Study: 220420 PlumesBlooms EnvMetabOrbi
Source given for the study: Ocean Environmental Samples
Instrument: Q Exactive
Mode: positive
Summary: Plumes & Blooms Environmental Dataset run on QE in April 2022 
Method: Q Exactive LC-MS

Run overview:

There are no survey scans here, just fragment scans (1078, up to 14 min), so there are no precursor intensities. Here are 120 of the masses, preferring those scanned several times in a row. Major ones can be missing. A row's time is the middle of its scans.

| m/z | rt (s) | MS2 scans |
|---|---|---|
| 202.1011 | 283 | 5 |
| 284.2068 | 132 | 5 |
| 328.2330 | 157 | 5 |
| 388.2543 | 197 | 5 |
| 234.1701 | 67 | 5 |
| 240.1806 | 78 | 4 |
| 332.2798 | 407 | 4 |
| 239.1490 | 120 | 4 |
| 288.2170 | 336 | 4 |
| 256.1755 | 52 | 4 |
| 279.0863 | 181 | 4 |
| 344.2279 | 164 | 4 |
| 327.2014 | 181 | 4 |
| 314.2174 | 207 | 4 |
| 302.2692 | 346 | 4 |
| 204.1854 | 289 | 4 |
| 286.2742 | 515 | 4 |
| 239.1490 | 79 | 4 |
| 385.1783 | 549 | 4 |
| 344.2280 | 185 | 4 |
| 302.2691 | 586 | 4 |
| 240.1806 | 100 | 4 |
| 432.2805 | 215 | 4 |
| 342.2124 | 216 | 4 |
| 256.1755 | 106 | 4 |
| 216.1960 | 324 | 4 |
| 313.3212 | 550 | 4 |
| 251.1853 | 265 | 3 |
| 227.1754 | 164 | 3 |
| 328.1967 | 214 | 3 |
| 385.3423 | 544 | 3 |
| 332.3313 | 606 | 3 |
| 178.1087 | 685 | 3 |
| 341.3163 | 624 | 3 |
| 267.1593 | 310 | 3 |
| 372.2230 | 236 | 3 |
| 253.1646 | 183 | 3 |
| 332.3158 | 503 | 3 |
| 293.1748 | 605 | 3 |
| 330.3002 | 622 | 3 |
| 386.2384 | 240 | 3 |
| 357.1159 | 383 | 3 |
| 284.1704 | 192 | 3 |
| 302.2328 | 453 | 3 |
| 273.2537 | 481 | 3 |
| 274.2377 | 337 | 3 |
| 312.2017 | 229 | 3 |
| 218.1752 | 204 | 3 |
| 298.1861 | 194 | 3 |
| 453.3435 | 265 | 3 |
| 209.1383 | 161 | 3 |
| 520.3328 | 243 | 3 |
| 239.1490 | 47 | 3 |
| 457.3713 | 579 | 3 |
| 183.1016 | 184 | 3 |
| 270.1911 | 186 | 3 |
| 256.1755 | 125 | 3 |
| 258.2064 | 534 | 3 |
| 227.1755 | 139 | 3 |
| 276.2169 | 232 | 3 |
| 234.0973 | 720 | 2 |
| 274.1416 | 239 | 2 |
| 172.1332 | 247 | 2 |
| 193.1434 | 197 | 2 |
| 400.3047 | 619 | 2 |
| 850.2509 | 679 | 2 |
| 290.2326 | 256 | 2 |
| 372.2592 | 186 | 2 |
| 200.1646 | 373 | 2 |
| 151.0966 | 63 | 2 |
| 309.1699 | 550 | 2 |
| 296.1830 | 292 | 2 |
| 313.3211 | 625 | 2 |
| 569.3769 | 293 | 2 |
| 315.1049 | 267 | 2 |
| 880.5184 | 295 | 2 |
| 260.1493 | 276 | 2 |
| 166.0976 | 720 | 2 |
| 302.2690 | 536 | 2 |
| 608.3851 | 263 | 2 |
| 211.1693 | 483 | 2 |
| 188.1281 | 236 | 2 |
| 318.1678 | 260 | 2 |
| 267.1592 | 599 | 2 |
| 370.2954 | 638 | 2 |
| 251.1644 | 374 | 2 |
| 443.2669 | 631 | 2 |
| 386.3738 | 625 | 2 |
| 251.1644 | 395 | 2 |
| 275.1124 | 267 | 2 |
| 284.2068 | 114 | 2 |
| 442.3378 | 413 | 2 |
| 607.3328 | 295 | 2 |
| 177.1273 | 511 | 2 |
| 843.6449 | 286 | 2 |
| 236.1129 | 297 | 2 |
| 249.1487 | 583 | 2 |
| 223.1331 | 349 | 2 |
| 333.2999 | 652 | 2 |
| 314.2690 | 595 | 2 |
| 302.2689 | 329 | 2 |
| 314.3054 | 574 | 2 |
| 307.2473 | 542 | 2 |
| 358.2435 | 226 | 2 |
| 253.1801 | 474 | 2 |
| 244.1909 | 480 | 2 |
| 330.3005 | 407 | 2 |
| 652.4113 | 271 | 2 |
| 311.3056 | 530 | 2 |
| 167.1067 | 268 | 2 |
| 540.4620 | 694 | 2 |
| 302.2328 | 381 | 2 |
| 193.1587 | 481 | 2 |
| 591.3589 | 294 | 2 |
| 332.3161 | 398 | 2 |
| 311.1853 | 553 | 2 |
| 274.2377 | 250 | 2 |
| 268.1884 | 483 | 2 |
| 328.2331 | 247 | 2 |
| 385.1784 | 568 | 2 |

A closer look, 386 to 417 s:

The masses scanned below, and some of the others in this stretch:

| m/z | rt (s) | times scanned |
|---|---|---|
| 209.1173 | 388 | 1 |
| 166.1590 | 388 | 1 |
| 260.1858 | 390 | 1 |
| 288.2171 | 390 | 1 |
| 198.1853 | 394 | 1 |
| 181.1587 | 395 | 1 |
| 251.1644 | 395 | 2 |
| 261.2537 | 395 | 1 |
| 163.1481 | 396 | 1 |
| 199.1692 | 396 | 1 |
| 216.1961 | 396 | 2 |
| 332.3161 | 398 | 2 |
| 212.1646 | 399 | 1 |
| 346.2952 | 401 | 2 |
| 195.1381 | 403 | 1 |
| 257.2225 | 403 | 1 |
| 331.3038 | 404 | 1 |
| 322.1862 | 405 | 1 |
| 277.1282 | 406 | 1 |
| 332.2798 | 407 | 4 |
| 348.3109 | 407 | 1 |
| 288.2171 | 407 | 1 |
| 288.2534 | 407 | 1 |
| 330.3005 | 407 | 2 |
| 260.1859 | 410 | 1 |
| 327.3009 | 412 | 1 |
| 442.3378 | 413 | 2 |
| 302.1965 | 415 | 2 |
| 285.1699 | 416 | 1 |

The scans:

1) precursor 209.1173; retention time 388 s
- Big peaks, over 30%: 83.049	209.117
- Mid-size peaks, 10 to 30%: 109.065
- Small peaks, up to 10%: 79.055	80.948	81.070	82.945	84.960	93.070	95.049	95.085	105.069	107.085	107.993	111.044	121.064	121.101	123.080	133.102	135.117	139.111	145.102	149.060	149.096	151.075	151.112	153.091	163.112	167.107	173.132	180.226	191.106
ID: Composition C12H17O3+; not identified further. (p = 0.99).
Peaks: 209.117: C12H17O3+ (precursor); 167.107: C10H15O2+ (C2H2O lost); 149.096: C10H13O+ (C2H4O2 lost); 111.044: C6H7O2+ (C6H10O lost); 109.065: C7H9O+; 83.049: C5H7O+

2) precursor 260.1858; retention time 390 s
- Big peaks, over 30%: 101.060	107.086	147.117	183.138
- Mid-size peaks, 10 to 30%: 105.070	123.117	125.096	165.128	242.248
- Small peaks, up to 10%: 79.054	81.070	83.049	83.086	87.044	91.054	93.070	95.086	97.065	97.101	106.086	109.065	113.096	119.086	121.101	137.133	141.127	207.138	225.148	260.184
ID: C13H26NO4+; most likely C13H22O4 as [M+NH4]+. No structure assigned. (p = 0.98).
Peaks: 260.184: C13H26NO4+ (precursor); 183.138: C11H19O2+ (C2H7NO2 lost); 165.128: C11H17O+; 147.117: C11H15+; 125.096: C8H13O+; 123.117: C9H15+; 121.101: C9H13+; 119.086: C9H11+; 107.086: C8H11+; 105.070: C8H9+; 101.060: C5H9O2+; 95.086: C7H11+; 83.086: C6H11+; 83.049: C5H7O+; 81.070: C6H9+

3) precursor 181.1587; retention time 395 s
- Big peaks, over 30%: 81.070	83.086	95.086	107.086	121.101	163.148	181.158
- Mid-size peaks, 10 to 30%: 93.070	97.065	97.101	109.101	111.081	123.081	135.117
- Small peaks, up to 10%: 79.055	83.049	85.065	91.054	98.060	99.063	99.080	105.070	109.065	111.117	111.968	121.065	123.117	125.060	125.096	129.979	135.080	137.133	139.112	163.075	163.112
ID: Composition C12H21O+; not identified further. (p = 1.00).
Peaks: 181.158: C12H21O+ (precursor); 163.148: C12H19+ (H2O lost); 139.112: C9H15O+ (C3H6 lost); 135.117: C10H15+ (C2H6O lost); 125.096: C8H13O+ (C4H8 lost); 123.117: C9H15+ (C3H6O lost); 123.081: C8H11O+ (C4H10 lost); 121.101: C9H13+ (C3H8O lost); 111.081: C7H11O+ (C5H10 lost); 109.101: C8H13+ (C4H8O lost); 107.086: C8H11+ (C4H10O lost); 97.101: C7H13+ (C5H8O lost); 97.065: C6H9O+ (C6H12 lost); 95.086: C7H11+ (C5H10O lost); 93.070: C7H9+ (C5H12O lost); 85.065: C5H9O+ (C7H12 lost); 83.086: C6H11+ (C6H10O lost); 81.070: C6H9+; 79.055: C6H7+

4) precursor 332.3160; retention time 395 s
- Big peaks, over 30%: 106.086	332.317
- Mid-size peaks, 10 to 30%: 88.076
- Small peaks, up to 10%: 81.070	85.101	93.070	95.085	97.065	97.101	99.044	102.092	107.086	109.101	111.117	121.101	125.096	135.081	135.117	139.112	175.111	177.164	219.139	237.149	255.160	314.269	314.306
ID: Ion formula probably C19H42NO3+. (p = 0.85).
Peaks: 332.317: C19H42NO3+ (precursor); 314.306: C19H40NO2+ (H2O lost); 177.164: C13H21+; 135.117: C10H15+; 121.101: C9H13+; 106.086: C4H12NO2+; 97.101: C7H13+; 95.085: C7H11+; 88.076: C4H10NO+

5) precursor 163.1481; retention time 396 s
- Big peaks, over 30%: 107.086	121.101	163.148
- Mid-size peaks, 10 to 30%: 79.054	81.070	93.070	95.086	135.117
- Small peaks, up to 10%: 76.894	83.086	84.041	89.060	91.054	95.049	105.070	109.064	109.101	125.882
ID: Composition C12H19+; not identified further. Possibly formed in the source. (p = 1.00).
Peaks: 163.148: C12H19+ (precursor); 135.117: C10H15+ (C2H4 lost); 121.101: C9H13+ (C3H6 lost); 107.086: C8H11+ (C4H8 lost); 95.086: C7H11+ (C5H8 lost); 93.070: C7H9+ (C5H10 lost); 91.054: C7H7+ (C5H12 lost); 83.086: C6H11+ (C6H8 lost); 81.070: C6H9+ (C6H10 lost); 79.054: C6H7+ (C6H12 lost)

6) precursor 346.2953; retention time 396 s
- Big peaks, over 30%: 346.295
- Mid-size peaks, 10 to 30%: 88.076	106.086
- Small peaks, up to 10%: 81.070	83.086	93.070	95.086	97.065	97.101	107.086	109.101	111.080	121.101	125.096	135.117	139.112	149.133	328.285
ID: Composition C19H40NO4+; not identified further. (p = 0.93). Likely class: Fatty Acyls.
Peaks: 346.295: C19H40NO4+ (precursor); 328.285: C19H38NO3+ (H2O lost); 149.133: C11H17+; 135.117: C10H15+; 121.101: C9H13+; 106.086: C4H12NO2+; 97.101: C7H13+; 88.076: C4H10NO+; 83.086: C6H11+; 81.070: C6H9+

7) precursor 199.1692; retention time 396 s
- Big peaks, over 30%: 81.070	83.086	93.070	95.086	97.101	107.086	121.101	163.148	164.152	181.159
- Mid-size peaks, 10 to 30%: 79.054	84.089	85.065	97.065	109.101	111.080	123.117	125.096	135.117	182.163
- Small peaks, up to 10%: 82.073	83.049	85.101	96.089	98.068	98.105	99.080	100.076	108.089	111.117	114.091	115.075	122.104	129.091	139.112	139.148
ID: [M+H]+ of C12H22O2; best candidate, uncertain: 5-Dodecanolide, CCCCCCCC1CCCC(=O)O1. (p = 0.69). Likely class: Lactones.
Peaks: 181.159: C12H21O+ (H2O lost); 163.148: C12H19+ (2 H2O lost); 139.112: C9H15O+ (C3H8O lost); 135.117: C10H15+; 125.096: C8H13O+ (C4H10O lost); 123.117: C9H15+ (C3H8O2 lost); 121.101: C9H13+; 115.075: C6H11O2+ (C6H12 lost); 111.117: C8H15+ (C4H8O2 lost); 111.080: C7H11O+ (C5H12O lost); 109.101: C8H13+ (C4H10O2 lost); 107.086: C8H11+; 99.080: C6H11O+; 97.101: C7H13+; 97.065: C6H9O+; 95.086: C7H11+; 93.070: C7H9+; 85.101: C6H13+; 85.065: C5H9O+; 83.086: C6H11+; 83.049: C5H7O+; 81.070: C6H9+; 79.054: C6H7+
Structure candidates for C12H22O2 [M+H]+, most likely first: 5-Dodecanolide, CCCCCCCC1CCCC(=O)O1, p=69%; gamma-Dodecalactone, CCCCCCCCC1CCC(=O)O1, p=5%; 7-Hexyloxepan-2-one, CCCCCCC1CCCCC(=O)O1, p=5%; not listed, p=21%

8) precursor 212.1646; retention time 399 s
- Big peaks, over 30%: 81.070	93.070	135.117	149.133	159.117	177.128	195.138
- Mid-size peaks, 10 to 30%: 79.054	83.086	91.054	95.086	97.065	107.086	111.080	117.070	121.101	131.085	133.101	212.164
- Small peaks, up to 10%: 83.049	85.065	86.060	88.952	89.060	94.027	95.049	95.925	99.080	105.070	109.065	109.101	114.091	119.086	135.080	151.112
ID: Composition C12H22NO2+; not identified further. (p = 1.00).
Peaks: 212.164: C12H22NO2+ (precursor); 195.138: C12H19O2+ (NH3 lost); 177.128: C12H17O+ (H2O + NH3 lost); 159.117: C12H15+ (2 H2O + NH3 lost); 151.112: C10H15O+ (C2H7NO lost); 149.133: C11H17+ (CH5NO2 lost); 135.117: C10H15+ (C2H7NO2 lost); 135.080: C9H11O+; 133.101: C10H13+; 131.085: C10H11+; 121.101: C9H13+ (C3H9NO2 lost); 117.070: C9H9+; 111.080: C7H11O+; 109.101: C8H13+; 109.065: C7H9O+; 107.086: C8H11+; 105.070: C8H9+; 99.080: C6H11O+; 97.065: C6H9O+; 95.086: C7H11+; 95.049: C6H7O+; 93.070: C7H9+; 91.054: C7H7+; 85.065: C5H9O+; 83.086: C6H11+; 83.049: C5H7O+; 81.070: C6H9+; 79.054: C6H7+

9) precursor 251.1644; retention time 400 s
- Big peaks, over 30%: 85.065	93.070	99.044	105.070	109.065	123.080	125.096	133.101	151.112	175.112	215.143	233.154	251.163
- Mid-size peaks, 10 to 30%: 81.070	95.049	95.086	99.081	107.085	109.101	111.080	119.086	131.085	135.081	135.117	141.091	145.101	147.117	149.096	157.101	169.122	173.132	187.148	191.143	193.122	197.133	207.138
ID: Composition C15H23O3+; not identified further. (p = 1.00).
Peaks: 251.163: C15H23O3+ (precursor); 233.154: C15H21O2+ (H2O lost); 215.143: C15H19O+ (2 H2O lost); 207.138: C13H19O2+ (C2H4O lost); 197.133: C15H17+ (3 H2O lost); 193.122: C12H17O2+ (C3H6O lost); 191.143: C13H19O+ (C2H4O2 lost); 187.148: C14H19+ (CH2O2 + H2O lost); 175.112: C12H15O+ (C3H8O2 lost); 173.132: C13H17+ (C2H6O3 lost); 169.122: C10H17O2+ (C5H6O lost); 157.101: C12H13+; 151.112: C10H15O+; 149.096: C10H13O+; 147.117: C11H15+; 145.101: C11H13+; 141.091: C8H13O2+; 135.117: C10H15+; 135.081: C9H11O+; 133.101: C10H13+; 131.085: C10H11+; 125.096: C8H13O+; 123.080: C8H11O+; 119.086: C9H11+; 111.080: C7H11O+; 109.101: C8H13+; 109.065: C7H9O+; 107.085: C8H11+; 105.070: C8H9+; 99.081: C6H11O+; 99.044: C5H7O2+; 95.086: C7H11+; 95.049: C6H7O+; 93.070: C7H9+; 85.065: C5H9O+; 81.070: C6H9+

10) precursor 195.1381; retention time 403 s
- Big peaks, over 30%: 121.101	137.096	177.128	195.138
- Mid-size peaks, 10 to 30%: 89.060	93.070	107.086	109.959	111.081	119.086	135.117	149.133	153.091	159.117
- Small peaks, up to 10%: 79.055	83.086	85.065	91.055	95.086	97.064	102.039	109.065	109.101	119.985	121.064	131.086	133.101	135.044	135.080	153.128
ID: Composition C12H19O2+; not identified further. (p = 1.00).
Peaks: 195.138: C12H19O2+ (precursor); 177.128: C12H17O+ (H2O lost); 159.117: C12H15+ (2 H2O lost); 153.091: C9H13O2+ (C3H6 lost); 149.133: C11H17+ (CH2O2 lost); 137.096: C9H13O+ (C3H6O lost); 135.117: C10H15+ (C2H4O2 lost); 135.080: C9H11O+ (C3H8O lost); 121.101: C9H13+ (C3H6O2 lost); 119.086: C9H11+ (C3H8O2 lost); 111.081: C7H11O+ (C5H8O lost); 109.101: C8H13+ (C4H6O2 lost); 109.065: C7H9O+ (C5H10O lost); 107.086: C8H11+ (C4H8O2 lost); 95.086: C7H11+; 93.070: C7H9+; 91.055: C7H7+; 85.065: C5H9O+

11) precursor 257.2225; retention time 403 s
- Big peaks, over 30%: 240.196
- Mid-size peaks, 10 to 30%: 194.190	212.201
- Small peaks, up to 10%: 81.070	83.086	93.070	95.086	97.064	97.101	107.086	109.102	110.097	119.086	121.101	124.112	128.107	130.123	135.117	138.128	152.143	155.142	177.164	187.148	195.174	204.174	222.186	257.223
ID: C14H29N2O2+; most likely C14H28N2O2 as [M+H]+. No structure assigned. (p = 0.79). Likely class: Fatty Acyls.
Peaks: 257.223: C14H29N2O2+ (precursor); 240.196: C14H26NO2+ (NH3 lost); 222.186: C14H24NO+ (H2O + NH3 lost); 212.201: C13H26NO+ (CH3NO lost); 194.190: C13H24N+ (CH5NO2 lost); 177.164: C13H21+; 138.128: C9H16N+; 128.107: C7H14NO+; 121.101: C9H13+; 109.102: C8H13+; 95.086: C7H11+; 81.070: C6H9+
Structure candidates, most likely first: tetradecanediamide, NC(=O)CCCCCCCCCCCCC(N)=O as [M+H]+, p=44%; 13-cyanotridecanoic acid, N#CCCCCCCCCCCCCC(=O)O as [M+NH4]+, p=7%; not listed, p=49%

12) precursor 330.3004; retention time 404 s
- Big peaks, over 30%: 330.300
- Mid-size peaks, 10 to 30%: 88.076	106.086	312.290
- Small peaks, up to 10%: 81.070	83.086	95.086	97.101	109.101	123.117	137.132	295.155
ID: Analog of Thr-C15:0 (CCCCCCCCCCCCCCC(=O)NC(C(=O)O)C(C)O); mass difference -13.9793, +H2 -O. 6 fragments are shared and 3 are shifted. That gives C19H39NO3 ([M+H]+). Suggests a carbonyl reduced to CH2. Treat the relationship as a lead only.
Peaks: 330.300: C19H40NO3+ (precursor); 312.290: C19H38NO2+ (H2O lost); 137.132: C10H17+; 123.117: C9H15+; 109.101: C8H13+; 106.086: C4H12NO2+; 97.101: C7H13+; 95.086: C7H11+; 88.076: C4H10NO+; 83.086: C6H11+; 81.070: C6H9+

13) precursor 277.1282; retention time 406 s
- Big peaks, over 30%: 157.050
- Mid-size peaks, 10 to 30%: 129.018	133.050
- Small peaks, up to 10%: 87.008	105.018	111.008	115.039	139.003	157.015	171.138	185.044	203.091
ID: Putatively Triethyl citrate (C12H20O7, [M+H]+): CCOC(=O)C(O)(CC(=O)OCC)CC(=O)OCC. (Organic acids and derivatives > Carboxylic acids and derivatives).
Peaks: 203.091: C9H15O5+ (C3H6O2 lost); 157.050: C7H9O4+; 133.050: C5H9O4+; 129.018: C5H5O4+; 115.039: C5H7O3+; 111.008: C5H3O3+; 105.018: C3H5O4+; 87.008: C3H3O3+

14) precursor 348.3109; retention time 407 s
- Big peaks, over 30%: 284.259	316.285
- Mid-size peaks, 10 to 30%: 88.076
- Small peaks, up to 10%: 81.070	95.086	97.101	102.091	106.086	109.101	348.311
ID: Composition C19H42NO4+; not identified further. (p = 0.97).
Peaks: 348.311: C19H42NO4+ (precursor); 316.285: C18H38NO3+ (CH4O lost); 284.259: C17H34NO2+; 106.086: C4H12NO2+; 88.076: C4H10NO+

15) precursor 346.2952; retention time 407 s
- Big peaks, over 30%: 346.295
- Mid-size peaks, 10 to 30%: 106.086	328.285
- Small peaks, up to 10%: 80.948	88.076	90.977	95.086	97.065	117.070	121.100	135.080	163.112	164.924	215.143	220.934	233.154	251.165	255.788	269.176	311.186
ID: Ion formula probably C19H40NO4+. (p = 0.77).
Peaks: 346.295: C19H40NO4+ (precursor); 328.285: C19H38NO3+ (H2O lost); 163.112: C11H15O+; 135.080: C9H11O+; 117.070: C9H9+; 106.086: C4H12NO2+; 97.065: C6H9O+; 95.086: C7H11+; 88.076: C4H10NO+

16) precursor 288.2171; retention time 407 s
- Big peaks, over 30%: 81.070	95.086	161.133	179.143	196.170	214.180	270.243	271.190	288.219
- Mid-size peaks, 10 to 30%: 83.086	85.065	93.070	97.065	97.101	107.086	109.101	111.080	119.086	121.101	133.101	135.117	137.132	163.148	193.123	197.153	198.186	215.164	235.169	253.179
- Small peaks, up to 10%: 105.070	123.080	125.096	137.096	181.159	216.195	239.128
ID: Composition C15H30NO4+; not identified further. (p = 0.99).
Peaks: 288.219: C15H30NO4+ (precursor); 271.190: C15H27O4+ (NH3 lost); 235.169: C15H23O2+ (2 H2O + NH3 lost); 216.195: C12H26NO2+ (C3H4O2 lost); 215.164: C12H23O3+ (C3H7NO lost); 214.180: C12H24NO2+ (C3H6O2 lost); 198.186: C12H24NO+ (C3H6O3 lost); 197.153: C12H21O2+ (C3H9NO2 lost); 196.170: C12H22NO+ (C3H8O3 lost); 193.123: C12H17O2+; 181.159: C12H21O+; 179.143: C12H19O+; 163.148: C12H19+; 161.133: C12H17+; 137.132: C10H17+; 137.096: C9H13O+; 135.117: C10H15+; 133.101: C10H13+; 125.096: C8H13O+; 123.080: C8H11O+; 121.101: C9H13+; 119.086: C9H11+; 111.080: C7H11O+; 109.101: C8H13+; 107.086: C8H11+; 105.070: C8H9+; 97.101: C7H13+; 97.065: C6H9O+; 95.086: C7H11+; 93.070: C7H9+; 85.065: C5H9O+; 83.086: C6H11+; 81.070: C6H9+

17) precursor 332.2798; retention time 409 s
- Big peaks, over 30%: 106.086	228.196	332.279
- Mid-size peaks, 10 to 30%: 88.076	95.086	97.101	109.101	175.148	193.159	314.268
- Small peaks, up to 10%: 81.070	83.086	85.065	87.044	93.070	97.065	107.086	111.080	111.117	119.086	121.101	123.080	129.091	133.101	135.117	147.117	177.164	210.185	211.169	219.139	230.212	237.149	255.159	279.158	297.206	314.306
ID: Composition C18H38NO4+; not identified further. (p = 0.94).
Peaks: 332.279: C18H38NO4+ (precursor); 314.268: C18H36NO3+ (H2O lost); 230.212: C13H28NO2+; 228.196: C13H26NO2+; 177.164: C13H21+; 175.148: C13H19+; 147.117: C11H15+; 135.117: C10H15+; 133.101: C10H13+; 129.091: C7H13O2+; 123.080: C8H11O+; 121.101: C9H13+; 119.086: C9H11+; 111.117: C8H15+; 111.080: C7H11O+; 109.101: C8H13+; 107.086: C8H11+; 97.101: C7H13+; 97.065: C6H9O+; 95.086: C7H11+; 93.070: C7H9+; 87.044: C4H7O2+; 85.065: C5H9O+; 83.086: C6H11+; 81.070: C6H9+

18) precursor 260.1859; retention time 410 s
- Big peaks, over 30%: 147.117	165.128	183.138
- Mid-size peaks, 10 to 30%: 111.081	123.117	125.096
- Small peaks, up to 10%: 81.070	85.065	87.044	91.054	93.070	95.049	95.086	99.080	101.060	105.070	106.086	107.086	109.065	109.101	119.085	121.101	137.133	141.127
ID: Level 3: related to the [M+NH4]+ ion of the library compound, CC(C)(O)C1CC=C(CCO)C(O)C1, with +C2H2O (+42.0106 Da). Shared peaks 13, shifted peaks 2. Likely C13H22O4, observed as [M+NH4]+. Treat the relationship as a lead only.
Peaks: 183.138: C11H19O2+ (C2H7NO2 lost); 165.128: C11H17O+; 147.117: C11H15+; 125.096: C8H13O+; 123.117: C9H15+; 121.101: C9H13+; 119.085: C9H11+; 111.081: C7H11O+; 109.065: C7H9O+; 107.086: C8H11+; 105.070: C8H9+; 101.060: C5H9O2+; 95.086: C7H11+; 95.049: C6H7O+; 93.070: C7H9+; 91.054: C7H7+; 81.070: C6H9+

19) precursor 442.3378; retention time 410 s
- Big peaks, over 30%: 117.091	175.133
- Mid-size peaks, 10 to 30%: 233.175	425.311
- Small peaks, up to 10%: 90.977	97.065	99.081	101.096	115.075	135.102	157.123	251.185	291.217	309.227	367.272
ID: Likely PPG (7), CC(O)COC(C)COC(C)COC(C)COC(C)COC(C)COC(C)CO (C21H44O8, [M+NH4]+). (p = 0.76). Likely class: Organooxygen compounds.
Peaks: 425.311: C21H45O8+ (NH3 lost); 251.185: C12H27O5+; 233.175: C12H25O4+; 175.133: C9H19O3+; 117.091: C6H13O2+; 115.075: C6H11O2+
Structure candidates for C21H44O8 [M+NH4]+, most likely first: PPG (7), CC(O)COC(C)COC(C)COC(C)COC(C)COC(C)COC(C)CO, p=76%; CC(O)COCC(C)OCC(C)OCC(C)OCC(C)OCC(C)OCC(C)O, p=4%; not listed, p=20%

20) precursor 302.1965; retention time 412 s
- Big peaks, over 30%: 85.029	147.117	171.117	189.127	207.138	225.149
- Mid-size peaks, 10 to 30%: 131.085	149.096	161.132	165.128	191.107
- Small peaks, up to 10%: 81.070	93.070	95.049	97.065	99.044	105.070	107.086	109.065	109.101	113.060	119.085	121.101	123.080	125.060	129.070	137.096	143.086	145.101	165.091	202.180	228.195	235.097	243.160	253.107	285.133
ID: Composition C15H28NO5+; not identified further. (p = 1.00).
Peaks: 243.160: C13H23O4+ (C2H5NO lost); 228.195: C13H26NO2+ (C2H2O3 lost); 225.149: C13H21O3+ (C2H7NO2 lost); 207.138: C13H19O2+; 202.180: C11H24NO2+; 191.107: C12H15O2+; 189.127: C13H17O+; 171.117: C13H15+; 165.128: C11H17O+; 165.091: C10H13O2+; 161.132: C12H17+; 149.096: C10H13O+; 147.117: C11H15+; 145.101: C11H13+; 137.096: C9H13O+; 131.085: C10H11+; 125.060: C7H9O2+; 123.080: C8H11O+; 119.085: C9H11+; 107.086: C8H11+; 105.070: C8H9+; 99.044: C5H7O2+; 95.049: C6H7O+; 85.029: C4H5O2+; 81.070: C6H9+

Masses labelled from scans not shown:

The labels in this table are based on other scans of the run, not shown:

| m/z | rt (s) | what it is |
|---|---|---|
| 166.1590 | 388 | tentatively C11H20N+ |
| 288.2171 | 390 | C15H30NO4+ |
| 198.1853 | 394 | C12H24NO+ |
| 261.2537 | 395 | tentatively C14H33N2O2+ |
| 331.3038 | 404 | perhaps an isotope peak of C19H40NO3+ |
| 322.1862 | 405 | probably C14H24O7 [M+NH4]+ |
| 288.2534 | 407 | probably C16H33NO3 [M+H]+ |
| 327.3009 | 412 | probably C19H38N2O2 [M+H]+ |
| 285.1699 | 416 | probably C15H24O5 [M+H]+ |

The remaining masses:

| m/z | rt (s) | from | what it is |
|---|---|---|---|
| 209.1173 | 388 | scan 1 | C12H17O3+ |
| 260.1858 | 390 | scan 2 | probably C13H22O4 [M+NH4]+ |
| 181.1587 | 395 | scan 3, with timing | probably [M+H-H2O]+ of the molecule that gives 199.1692 (tentatively 5-Dodecanolide) |
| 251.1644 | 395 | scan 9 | C15H23O3+ |
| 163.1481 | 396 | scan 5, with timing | probably [M+H-2H2O]+ of the molecule that gives 199.1692 (tentatively 5-Dodecanolide) |
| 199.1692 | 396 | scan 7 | tentatively 5-Dodecanolide, C12H22O2 [M+H]+ |
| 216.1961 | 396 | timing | probably [M+NH4]+ of the molecule that gives 199.1692 (tentatively 5-Dodecanolide) |
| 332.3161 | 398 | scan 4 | tentatively C19H42NO3+ |
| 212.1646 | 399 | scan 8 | C12H22NO2+ |
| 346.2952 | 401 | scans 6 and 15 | C19H40NO4+ |
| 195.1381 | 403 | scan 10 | C12H19O2+ |
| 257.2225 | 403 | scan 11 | probably C14H28N2O2 [M+H]+ |
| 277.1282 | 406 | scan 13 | putatively Triethyl citrate, C12H20O7 [M+H]+, usually a lab contaminant |
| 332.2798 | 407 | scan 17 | C18H38NO4+ |
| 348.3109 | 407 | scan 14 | C19H42NO4+ |
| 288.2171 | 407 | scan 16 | C15H30NO4+ |
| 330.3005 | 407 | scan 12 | probably C19H39NO3 [M+H]+ |
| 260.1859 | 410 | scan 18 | probably C13H22O4 [M+NH4]+ |
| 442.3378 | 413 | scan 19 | likely PPG (7), C21H44O8 [M+NH4]+, usually a lab contaminant |
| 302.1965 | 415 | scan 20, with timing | probably [M+NH4]+ of the molecule that gives 285.1699 (C15H24O5) |

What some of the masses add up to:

- At 396 s, 4 masses probably come from one molecule, tentatively 5-Dodecanolide (C12H22O2): 199.1692 [M+H]+, 216.1961 [M+NH4]+, 181.1587 [M+H-H2O]+ and 163.1481 [M+H-2H2O]+.
- At 416 s, 2 masses probably come from one molecule, C15H24O5: 285.1699 [M+H]+ and 302.1965 [M+NH4]+.